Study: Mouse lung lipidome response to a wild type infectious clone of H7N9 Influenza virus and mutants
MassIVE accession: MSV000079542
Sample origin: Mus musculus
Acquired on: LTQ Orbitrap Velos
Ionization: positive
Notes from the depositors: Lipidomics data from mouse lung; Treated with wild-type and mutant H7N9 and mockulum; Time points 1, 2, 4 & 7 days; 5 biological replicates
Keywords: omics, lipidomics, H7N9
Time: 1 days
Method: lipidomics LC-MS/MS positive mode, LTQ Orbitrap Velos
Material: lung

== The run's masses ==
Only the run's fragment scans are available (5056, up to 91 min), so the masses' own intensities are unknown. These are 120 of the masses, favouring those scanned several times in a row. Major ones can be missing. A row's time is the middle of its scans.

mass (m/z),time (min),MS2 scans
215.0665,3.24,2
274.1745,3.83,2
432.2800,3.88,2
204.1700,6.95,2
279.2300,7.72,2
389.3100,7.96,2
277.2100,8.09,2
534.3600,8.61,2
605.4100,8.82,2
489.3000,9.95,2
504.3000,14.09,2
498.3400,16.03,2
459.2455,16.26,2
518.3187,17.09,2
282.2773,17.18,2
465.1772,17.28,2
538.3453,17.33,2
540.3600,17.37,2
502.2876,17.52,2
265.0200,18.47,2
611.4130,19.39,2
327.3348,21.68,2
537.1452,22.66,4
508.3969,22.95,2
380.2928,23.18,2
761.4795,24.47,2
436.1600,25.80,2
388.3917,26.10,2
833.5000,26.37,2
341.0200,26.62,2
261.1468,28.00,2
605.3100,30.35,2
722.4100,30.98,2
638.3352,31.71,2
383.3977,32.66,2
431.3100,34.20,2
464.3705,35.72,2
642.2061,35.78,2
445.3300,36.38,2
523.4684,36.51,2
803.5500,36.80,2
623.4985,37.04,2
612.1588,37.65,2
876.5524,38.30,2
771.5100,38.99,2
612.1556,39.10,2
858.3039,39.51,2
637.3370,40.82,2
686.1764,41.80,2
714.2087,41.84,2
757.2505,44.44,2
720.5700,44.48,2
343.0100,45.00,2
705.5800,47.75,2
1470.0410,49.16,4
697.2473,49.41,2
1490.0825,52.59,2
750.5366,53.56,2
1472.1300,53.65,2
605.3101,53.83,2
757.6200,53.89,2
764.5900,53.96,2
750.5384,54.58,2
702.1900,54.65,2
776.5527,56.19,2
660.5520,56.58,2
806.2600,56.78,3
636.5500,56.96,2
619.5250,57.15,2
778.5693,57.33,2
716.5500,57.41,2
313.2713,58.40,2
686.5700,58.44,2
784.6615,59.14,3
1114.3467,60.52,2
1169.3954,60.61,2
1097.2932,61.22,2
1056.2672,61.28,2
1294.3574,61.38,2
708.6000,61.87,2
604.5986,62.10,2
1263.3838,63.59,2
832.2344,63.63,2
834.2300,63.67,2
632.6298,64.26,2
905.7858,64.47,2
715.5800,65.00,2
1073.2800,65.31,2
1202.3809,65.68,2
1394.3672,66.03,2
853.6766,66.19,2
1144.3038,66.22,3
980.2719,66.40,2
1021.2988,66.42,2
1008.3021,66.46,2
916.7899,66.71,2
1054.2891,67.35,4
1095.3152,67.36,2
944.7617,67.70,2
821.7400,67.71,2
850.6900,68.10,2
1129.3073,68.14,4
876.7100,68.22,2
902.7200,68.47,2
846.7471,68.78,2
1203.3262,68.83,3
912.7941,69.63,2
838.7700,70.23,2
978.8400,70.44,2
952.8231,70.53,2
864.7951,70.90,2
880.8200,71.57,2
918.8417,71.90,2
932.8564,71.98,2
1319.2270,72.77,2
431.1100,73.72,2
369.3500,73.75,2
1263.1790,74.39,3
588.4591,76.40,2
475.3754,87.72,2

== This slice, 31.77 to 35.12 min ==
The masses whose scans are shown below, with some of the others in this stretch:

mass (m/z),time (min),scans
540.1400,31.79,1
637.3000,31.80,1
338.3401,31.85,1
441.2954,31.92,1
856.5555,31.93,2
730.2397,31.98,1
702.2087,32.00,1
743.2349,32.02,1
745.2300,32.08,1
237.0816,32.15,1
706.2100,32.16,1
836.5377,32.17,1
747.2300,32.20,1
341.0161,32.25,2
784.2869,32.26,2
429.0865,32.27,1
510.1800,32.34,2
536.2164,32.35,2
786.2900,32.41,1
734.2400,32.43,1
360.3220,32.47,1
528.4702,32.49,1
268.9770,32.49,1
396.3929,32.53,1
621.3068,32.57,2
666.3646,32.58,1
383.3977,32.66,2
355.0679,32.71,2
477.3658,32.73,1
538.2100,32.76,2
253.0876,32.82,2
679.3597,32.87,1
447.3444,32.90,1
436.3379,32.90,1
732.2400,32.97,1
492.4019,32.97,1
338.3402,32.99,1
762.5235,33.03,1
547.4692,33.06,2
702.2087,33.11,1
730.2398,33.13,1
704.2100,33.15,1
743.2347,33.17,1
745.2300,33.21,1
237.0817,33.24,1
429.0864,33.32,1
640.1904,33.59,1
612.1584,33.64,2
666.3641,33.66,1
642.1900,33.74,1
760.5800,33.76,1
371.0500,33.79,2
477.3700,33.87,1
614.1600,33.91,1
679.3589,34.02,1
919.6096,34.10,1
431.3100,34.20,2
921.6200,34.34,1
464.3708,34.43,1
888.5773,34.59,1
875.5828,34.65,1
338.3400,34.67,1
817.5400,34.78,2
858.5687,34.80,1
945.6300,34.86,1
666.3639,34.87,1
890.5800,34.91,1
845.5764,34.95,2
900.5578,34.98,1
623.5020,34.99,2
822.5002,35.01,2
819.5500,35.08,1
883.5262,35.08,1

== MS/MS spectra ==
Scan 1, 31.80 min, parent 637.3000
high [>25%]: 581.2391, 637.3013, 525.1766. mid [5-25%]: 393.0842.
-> Ranked ion formulas (unconfirmed): C29H49O15+ 0.39. Losses from the precursor: C4H8 to 581.2391.

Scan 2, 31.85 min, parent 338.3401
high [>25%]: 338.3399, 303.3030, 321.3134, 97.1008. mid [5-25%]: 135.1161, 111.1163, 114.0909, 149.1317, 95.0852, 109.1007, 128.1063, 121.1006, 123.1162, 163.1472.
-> Ion C22H44NO+, likely [M+H]+ of C22H43NO; structure open. Likely class: Fatty Acyls.
Peak assignments: 338.3399 = C22H44NO+ (precursor); 321.3134 = C22H41O+; 303.3030 = C22H39+; 163.1472 = C12H19+; 149.1317 = C11H17+; 135.1161 = C10H15+; 128.1063 = C7H14NO+; 123.1162 = C9H15+; 121.1006 = C9H13+; 114.0909 = C6H12NO+; 111.1163 = C8H15+; 109.1007 = C8H13+; 97.1008 = C7H13+; 95.0852 = C7H11+

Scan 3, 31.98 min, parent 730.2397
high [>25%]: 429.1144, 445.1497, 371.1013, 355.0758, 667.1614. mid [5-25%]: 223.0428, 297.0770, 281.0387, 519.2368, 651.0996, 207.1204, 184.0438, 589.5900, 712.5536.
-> Ranked ion formulas (unconfirmed): C34H40N3O15+ 0.15.

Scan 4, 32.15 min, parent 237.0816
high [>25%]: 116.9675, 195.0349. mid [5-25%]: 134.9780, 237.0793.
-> Reads as inorganic or metal-containing ion.

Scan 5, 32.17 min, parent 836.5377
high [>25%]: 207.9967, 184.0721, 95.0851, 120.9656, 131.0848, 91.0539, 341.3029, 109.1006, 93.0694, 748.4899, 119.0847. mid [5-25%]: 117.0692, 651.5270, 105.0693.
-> Lipid PS 40:6 (C46H78NO10P, [M+H]+); chains and positions are not fixed.
Peak assignments: 748.4899 = C42H71NO8P+; 341.3029 = C21H41O3+; 184.0721 = C5H15NO4P+; 131.0848 = C10H11+; 119.0847 = C9H11+; 117.0692 = C9H9+; 109.1006 = C8H13+; 105.0693 = C8H9+; 95.0851 = C7H11+; 93.0694 = C7H9+; 91.0539 = C7H7+

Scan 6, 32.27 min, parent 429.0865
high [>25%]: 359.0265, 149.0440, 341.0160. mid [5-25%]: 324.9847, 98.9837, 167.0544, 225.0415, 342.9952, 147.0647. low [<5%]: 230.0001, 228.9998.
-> Reads as siloxane background ion.

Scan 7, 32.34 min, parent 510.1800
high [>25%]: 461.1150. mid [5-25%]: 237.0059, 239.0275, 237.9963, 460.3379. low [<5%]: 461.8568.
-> Ranked ion formulas (unconfirmed): C21H36NO9S2+ 0.13.

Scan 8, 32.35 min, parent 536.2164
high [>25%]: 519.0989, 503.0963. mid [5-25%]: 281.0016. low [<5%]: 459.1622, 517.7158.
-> Reads as siloxane background ion. A better scan would help confirm this.

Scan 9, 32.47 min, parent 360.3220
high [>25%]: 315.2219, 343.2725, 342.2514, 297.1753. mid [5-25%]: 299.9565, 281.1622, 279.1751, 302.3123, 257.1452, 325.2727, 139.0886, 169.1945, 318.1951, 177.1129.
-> Best ion formula, uncertain: C22H43NNaO+. This ion alone may not settle the call.

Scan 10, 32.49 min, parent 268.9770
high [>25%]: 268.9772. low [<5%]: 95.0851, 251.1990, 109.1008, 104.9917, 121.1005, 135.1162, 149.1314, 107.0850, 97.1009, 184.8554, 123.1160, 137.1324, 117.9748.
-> No confident match or formula.

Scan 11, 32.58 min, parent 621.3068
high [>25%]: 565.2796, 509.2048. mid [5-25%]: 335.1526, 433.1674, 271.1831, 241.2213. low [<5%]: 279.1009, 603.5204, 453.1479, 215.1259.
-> Ion C33H51O7P2+, likely [M+H]+ of C33H50O7P2; structure open. Likely class: Benzene and substituted derivatives. A better scan would help confirm this.
Peak assignments: 565.2796 = C30H47O6P2+; 433.1674 = C23H31O4P2+; 279.1009 = C18H15O3+
Ranked candidates for C33H50O7P2 [M+H]+: 0.29 CC(C)(C)c1ccc(OP2OCC3(CO2)COP(=O)(Oc2ccc(C(C)(C)C)cc2C(C)(C)C)OC3)c(C(C)(C)C)c1; 0.03 CC(C)(C)c1ccc(OP2(=O)OCC3(CO2)COP(=O)(c2ccc(C(C)(C)C)cc2C(C)(C)C)OC3)c(C(C)(C)C)c1 (in silico); 0.68 not listed

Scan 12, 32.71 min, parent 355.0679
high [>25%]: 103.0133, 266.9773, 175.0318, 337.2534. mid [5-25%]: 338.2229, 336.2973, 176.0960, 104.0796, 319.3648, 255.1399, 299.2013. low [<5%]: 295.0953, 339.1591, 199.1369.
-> Reads as siloxane background ion. A better scan would help confirm this.

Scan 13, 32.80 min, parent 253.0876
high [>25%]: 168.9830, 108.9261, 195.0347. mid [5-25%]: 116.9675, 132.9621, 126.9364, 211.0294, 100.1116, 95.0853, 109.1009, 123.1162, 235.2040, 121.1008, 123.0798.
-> Fragments with one fitting formula: 123.1162 C9H15+, 123.0798 C8H11O+, 121.1008 C9H13+, 109.1009 C8H13+, 95.0853 C7H11+.

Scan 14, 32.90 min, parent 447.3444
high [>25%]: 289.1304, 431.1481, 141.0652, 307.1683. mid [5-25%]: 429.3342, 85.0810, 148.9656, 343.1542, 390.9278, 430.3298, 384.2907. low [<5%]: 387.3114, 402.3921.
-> Losses from the precursor: H2O to 429.3342. Fragments with one fitting formula: 141.0652 C6H9N2O2+.

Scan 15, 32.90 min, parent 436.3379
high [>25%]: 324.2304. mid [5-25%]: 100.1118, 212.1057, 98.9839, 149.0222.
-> Ranked ion formulas (unconfirmed): C26H46NO4+ 0.36. Fragments with one fitting formula: 100.1118 C6H14N+.

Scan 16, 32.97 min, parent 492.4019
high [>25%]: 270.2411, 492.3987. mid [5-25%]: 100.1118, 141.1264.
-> Ranked ion formulas (unconfirmed): C30H54NO4+ 0.76. Top candidate: [M+H]+ of C30H53NO4. Under C30H54NO4+: assigned ions: 270.2411 C16H32NO2+, 141.1264 C9H17O+, 100.1118 C6H14N+.

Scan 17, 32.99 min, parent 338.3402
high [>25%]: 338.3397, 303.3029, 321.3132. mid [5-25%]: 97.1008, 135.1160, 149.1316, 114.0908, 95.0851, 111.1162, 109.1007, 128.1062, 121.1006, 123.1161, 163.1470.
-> Ion C22H44NO+, likely [M+H]+ of C22H43NO; structure open. Likely class: Fatty Acyls.
Peak assignments: 338.3397 = C22H44NO+ (precursor); 321.3132 = C22H41O+; 303.3029 = C22H39+; 163.1470 = C12H19+; 149.1316 = C11H17+; 135.1160 = C10H15+; 128.1062 = C7H14NO+; 123.1161 = C9H15+; 121.1006 = C9H13+; 114.0908 = C6H12NO+; 111.1162 = C8H15+; 109.1007 = C8H13+; 97.1008 = C7H13+; 95.0851 = C7H11+

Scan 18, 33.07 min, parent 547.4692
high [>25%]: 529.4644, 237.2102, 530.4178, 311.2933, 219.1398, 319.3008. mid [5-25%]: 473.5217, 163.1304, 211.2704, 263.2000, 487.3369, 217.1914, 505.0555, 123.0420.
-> Best ion formula, uncertain: C35H63O4+.

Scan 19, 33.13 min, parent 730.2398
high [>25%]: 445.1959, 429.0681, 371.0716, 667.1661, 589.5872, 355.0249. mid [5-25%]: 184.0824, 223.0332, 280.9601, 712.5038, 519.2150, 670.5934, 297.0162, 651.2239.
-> Ranked ion formulas (unconfirmed): C34H40N3O15+ 0.11.

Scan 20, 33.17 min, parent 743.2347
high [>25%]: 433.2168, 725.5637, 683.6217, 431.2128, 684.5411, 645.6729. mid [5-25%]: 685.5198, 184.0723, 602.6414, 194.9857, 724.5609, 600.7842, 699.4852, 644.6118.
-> Best ion formula, uncertain: C33H43O19+. A better scan would help confirm this. Some main peaks are unassigned, so the spectrum may be mixed.

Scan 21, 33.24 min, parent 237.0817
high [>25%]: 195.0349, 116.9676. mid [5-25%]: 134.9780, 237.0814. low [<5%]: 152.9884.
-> Reads as inorganic or metal-containing ion.

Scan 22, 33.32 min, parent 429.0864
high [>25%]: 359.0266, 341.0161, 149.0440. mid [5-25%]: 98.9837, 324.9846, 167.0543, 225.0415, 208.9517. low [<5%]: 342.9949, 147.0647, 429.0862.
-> Reads as siloxane background ion.

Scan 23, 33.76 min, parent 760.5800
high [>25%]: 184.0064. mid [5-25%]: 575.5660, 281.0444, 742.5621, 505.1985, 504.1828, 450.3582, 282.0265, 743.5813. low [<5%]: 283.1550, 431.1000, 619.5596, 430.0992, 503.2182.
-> Ion formula C42H83NO8P+; adduct and structure open. Likely class: Glycerophospholipids.

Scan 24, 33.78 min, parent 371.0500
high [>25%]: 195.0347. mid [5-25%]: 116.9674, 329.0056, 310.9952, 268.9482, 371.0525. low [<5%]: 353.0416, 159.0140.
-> Ranked ion formulas (unconfirmed): C15H16FN2O4S2+ 0.36.

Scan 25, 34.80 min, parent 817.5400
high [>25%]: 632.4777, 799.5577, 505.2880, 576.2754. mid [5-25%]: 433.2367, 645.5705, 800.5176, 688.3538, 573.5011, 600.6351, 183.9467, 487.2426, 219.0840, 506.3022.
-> Ion C48H73N4O7+, likely [M+NH4]+ of C48H69N3O7; structure open. This ion alone may not settle the call.
Peak assignments: 800.5176 = C48H70N3O7+; 573.5011 = C41H65O+; 505.2880 = C27H41N2O7+; 487.2426 = C26H35N2O7+

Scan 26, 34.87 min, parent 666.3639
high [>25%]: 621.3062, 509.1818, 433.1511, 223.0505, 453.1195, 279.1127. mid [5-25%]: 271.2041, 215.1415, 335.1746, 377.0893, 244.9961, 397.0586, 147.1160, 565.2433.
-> Ranked ion formulas (unconfirmed): C35H58NO7P2+ 0.28. Losses from the precursor: C2H7N to 621.3062. Fragments with one fitting formula: 147.1160 C11H15+.

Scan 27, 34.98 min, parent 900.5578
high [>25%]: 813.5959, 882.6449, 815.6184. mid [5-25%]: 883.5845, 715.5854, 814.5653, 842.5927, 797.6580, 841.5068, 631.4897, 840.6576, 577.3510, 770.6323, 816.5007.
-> Best ion formula, uncertain: C47H83NO13P+. This ion alone may not settle the call.

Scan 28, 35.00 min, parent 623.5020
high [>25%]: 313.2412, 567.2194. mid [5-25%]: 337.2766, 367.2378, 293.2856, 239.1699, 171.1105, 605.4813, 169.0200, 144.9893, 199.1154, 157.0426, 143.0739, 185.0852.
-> Ion formula C41H67O4+; adduct and structure open. A better scan would help confirm this. Some main peaks are unassigned, so the spectrum may be mixed.

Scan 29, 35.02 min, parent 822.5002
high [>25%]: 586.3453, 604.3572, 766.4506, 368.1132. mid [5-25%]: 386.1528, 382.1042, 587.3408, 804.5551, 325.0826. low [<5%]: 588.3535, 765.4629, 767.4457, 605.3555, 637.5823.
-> Ion C48H69N3NaO7+, likely [M+Na]+ of C48H69N3O7; structure open. A better scan would help confirm this.
Peak assignments: 765.4629 = C47H66NaO7+; 604.3572 = C35H51NNaO6+; 588.3535 = C37H47N3NaO2+; 587.3408 = C34H48N2NaO5+; 386.1528 = C28H20NO+; 325.0826 = C20H14NaO3+
Ranked candidates for C48H69N3O7 [M+Na]+: 0.05 CC(C)(C)c1cc(Cn2c(=O)n(Cc3cc(C(C)(C)C)c(O)c(C(C)(C)C)c3)c(=O)n(Cc3cc(C(C)(C)C)c(O)c(C(C)(C)CO)c3)c2=O)cc(C(C)(C)C)c1O (in silico); 0.03 CC(C)(C)c1cc(Cn2c(=O)n(Cc3cc(C(C)(C)C)c(O)c(C(C)(C)C)c3)c(=O)n(C(O)c3cc(C(C)(C)C)c(O)c(C(C)(C)C)c3)c2=O)cc(C(C)(C)C)c1O (in silico); 0.03 CC(C)(C)c1cc(Cn2c(=O)n(Cc3cc(C(C)(C)C)c(O)c(C(C)(C)C)c3)c(=O)n(Cc3cc(C(C)(C)C)c(O)c(C(C)(C)C)c3O)c2=O)cc(C(C)(C)C)c1O (in silico); 0.89 not listed

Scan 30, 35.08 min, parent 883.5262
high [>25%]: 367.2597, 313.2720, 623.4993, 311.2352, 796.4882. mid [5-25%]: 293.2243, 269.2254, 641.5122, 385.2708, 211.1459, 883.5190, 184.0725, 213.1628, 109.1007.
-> Lipid PI 38:6 (C47H79O13P, [M+H]+); chains and positions are not fixed.
Peak assignments: 883.5190 = C47H80O13P+ (precursor); 796.4882 = C43H73O11P+•; 641.5122 = C41H69O5+; 313.2720 = C19H37O3+; 311.2352 = C22H31O+; 293.2243 = C22H29+; 269.2254 = C20H29+; 213.1628 = C16H21+; 109.1007 = C8H13+

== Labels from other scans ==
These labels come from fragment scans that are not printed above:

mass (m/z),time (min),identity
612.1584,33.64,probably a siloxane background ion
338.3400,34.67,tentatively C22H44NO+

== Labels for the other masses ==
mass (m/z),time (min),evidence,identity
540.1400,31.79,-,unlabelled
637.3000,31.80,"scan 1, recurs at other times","unlabelled (perhaps background, or a peak's tail)"
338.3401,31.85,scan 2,probably C22H43NO [M+H]+
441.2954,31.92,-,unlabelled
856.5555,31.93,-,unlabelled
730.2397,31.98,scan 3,unlabelled
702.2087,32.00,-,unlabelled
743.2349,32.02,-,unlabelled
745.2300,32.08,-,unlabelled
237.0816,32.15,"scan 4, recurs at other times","probably an inorganic or metal-containing ion (perhaps background, or a peak's tail)"
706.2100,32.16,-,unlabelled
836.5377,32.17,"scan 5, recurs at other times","PS 40:6, C46H78NO10P [M+H]+ (perhaps background, or a peak's tail)"
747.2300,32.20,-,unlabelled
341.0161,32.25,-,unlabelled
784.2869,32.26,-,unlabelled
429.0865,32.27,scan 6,probably a siloxane background ion
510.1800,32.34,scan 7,unlabelled
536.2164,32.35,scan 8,probably a siloxane background ion
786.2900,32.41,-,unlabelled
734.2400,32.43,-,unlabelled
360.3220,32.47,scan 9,tentatively C22H43NNaO+
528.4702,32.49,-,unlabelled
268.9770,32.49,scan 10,unlabelled
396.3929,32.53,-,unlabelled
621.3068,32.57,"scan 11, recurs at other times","probably C33H50O7P2 [M+H]+ (perhaps background, or a peak's tail)"
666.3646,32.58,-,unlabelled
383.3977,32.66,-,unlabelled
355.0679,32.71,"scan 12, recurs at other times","probably a siloxane background ion (perhaps background, or a peak's tail)"
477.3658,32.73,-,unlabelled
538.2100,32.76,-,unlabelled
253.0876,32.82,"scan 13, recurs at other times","unlabelled (perhaps background, or a peak's tail)"
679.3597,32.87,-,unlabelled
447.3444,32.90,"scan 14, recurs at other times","unlabelled (perhaps background, or a peak's tail)"
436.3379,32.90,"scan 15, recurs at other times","unlabelled (perhaps background, or a peak's tail)"
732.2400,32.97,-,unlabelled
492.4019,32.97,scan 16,unlabelled
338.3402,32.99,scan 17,probably C22H43NO [M+H]+
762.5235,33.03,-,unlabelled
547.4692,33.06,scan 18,tentatively C35H63O4+
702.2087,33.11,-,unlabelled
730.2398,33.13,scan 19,unlabelled
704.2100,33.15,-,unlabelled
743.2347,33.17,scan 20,tentatively C33H43O19+ (the spectrum may be mixed)
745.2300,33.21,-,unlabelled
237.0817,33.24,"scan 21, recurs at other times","probably an inorganic or metal-containing ion (perhaps background, or a peak's tail)"
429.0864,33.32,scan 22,probably a siloxane background ion
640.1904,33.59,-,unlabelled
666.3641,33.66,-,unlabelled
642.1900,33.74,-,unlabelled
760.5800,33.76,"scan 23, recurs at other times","C42H83NO8P+ (perhaps background, or a peak's tail)"
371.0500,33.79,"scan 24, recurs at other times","unlabelled (perhaps background, or a peak's tail)"
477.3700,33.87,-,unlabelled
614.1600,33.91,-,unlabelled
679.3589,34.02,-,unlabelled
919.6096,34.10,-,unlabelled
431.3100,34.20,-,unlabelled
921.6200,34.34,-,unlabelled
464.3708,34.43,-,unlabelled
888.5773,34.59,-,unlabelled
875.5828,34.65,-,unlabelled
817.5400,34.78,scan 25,probably C48H69N3O7 [M+NH4]+
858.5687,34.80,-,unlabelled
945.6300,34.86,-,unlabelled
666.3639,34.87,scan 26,unlabelled
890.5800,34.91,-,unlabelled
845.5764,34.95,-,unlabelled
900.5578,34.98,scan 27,tentatively C47H83NO13P+
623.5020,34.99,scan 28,probably C41H67O4+ (the spectrum may be mixed)
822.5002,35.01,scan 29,probably C48H69N3O7 [M+Na]+
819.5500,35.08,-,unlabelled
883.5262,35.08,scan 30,"PI 38:6, C47H79O13P [M+H]+"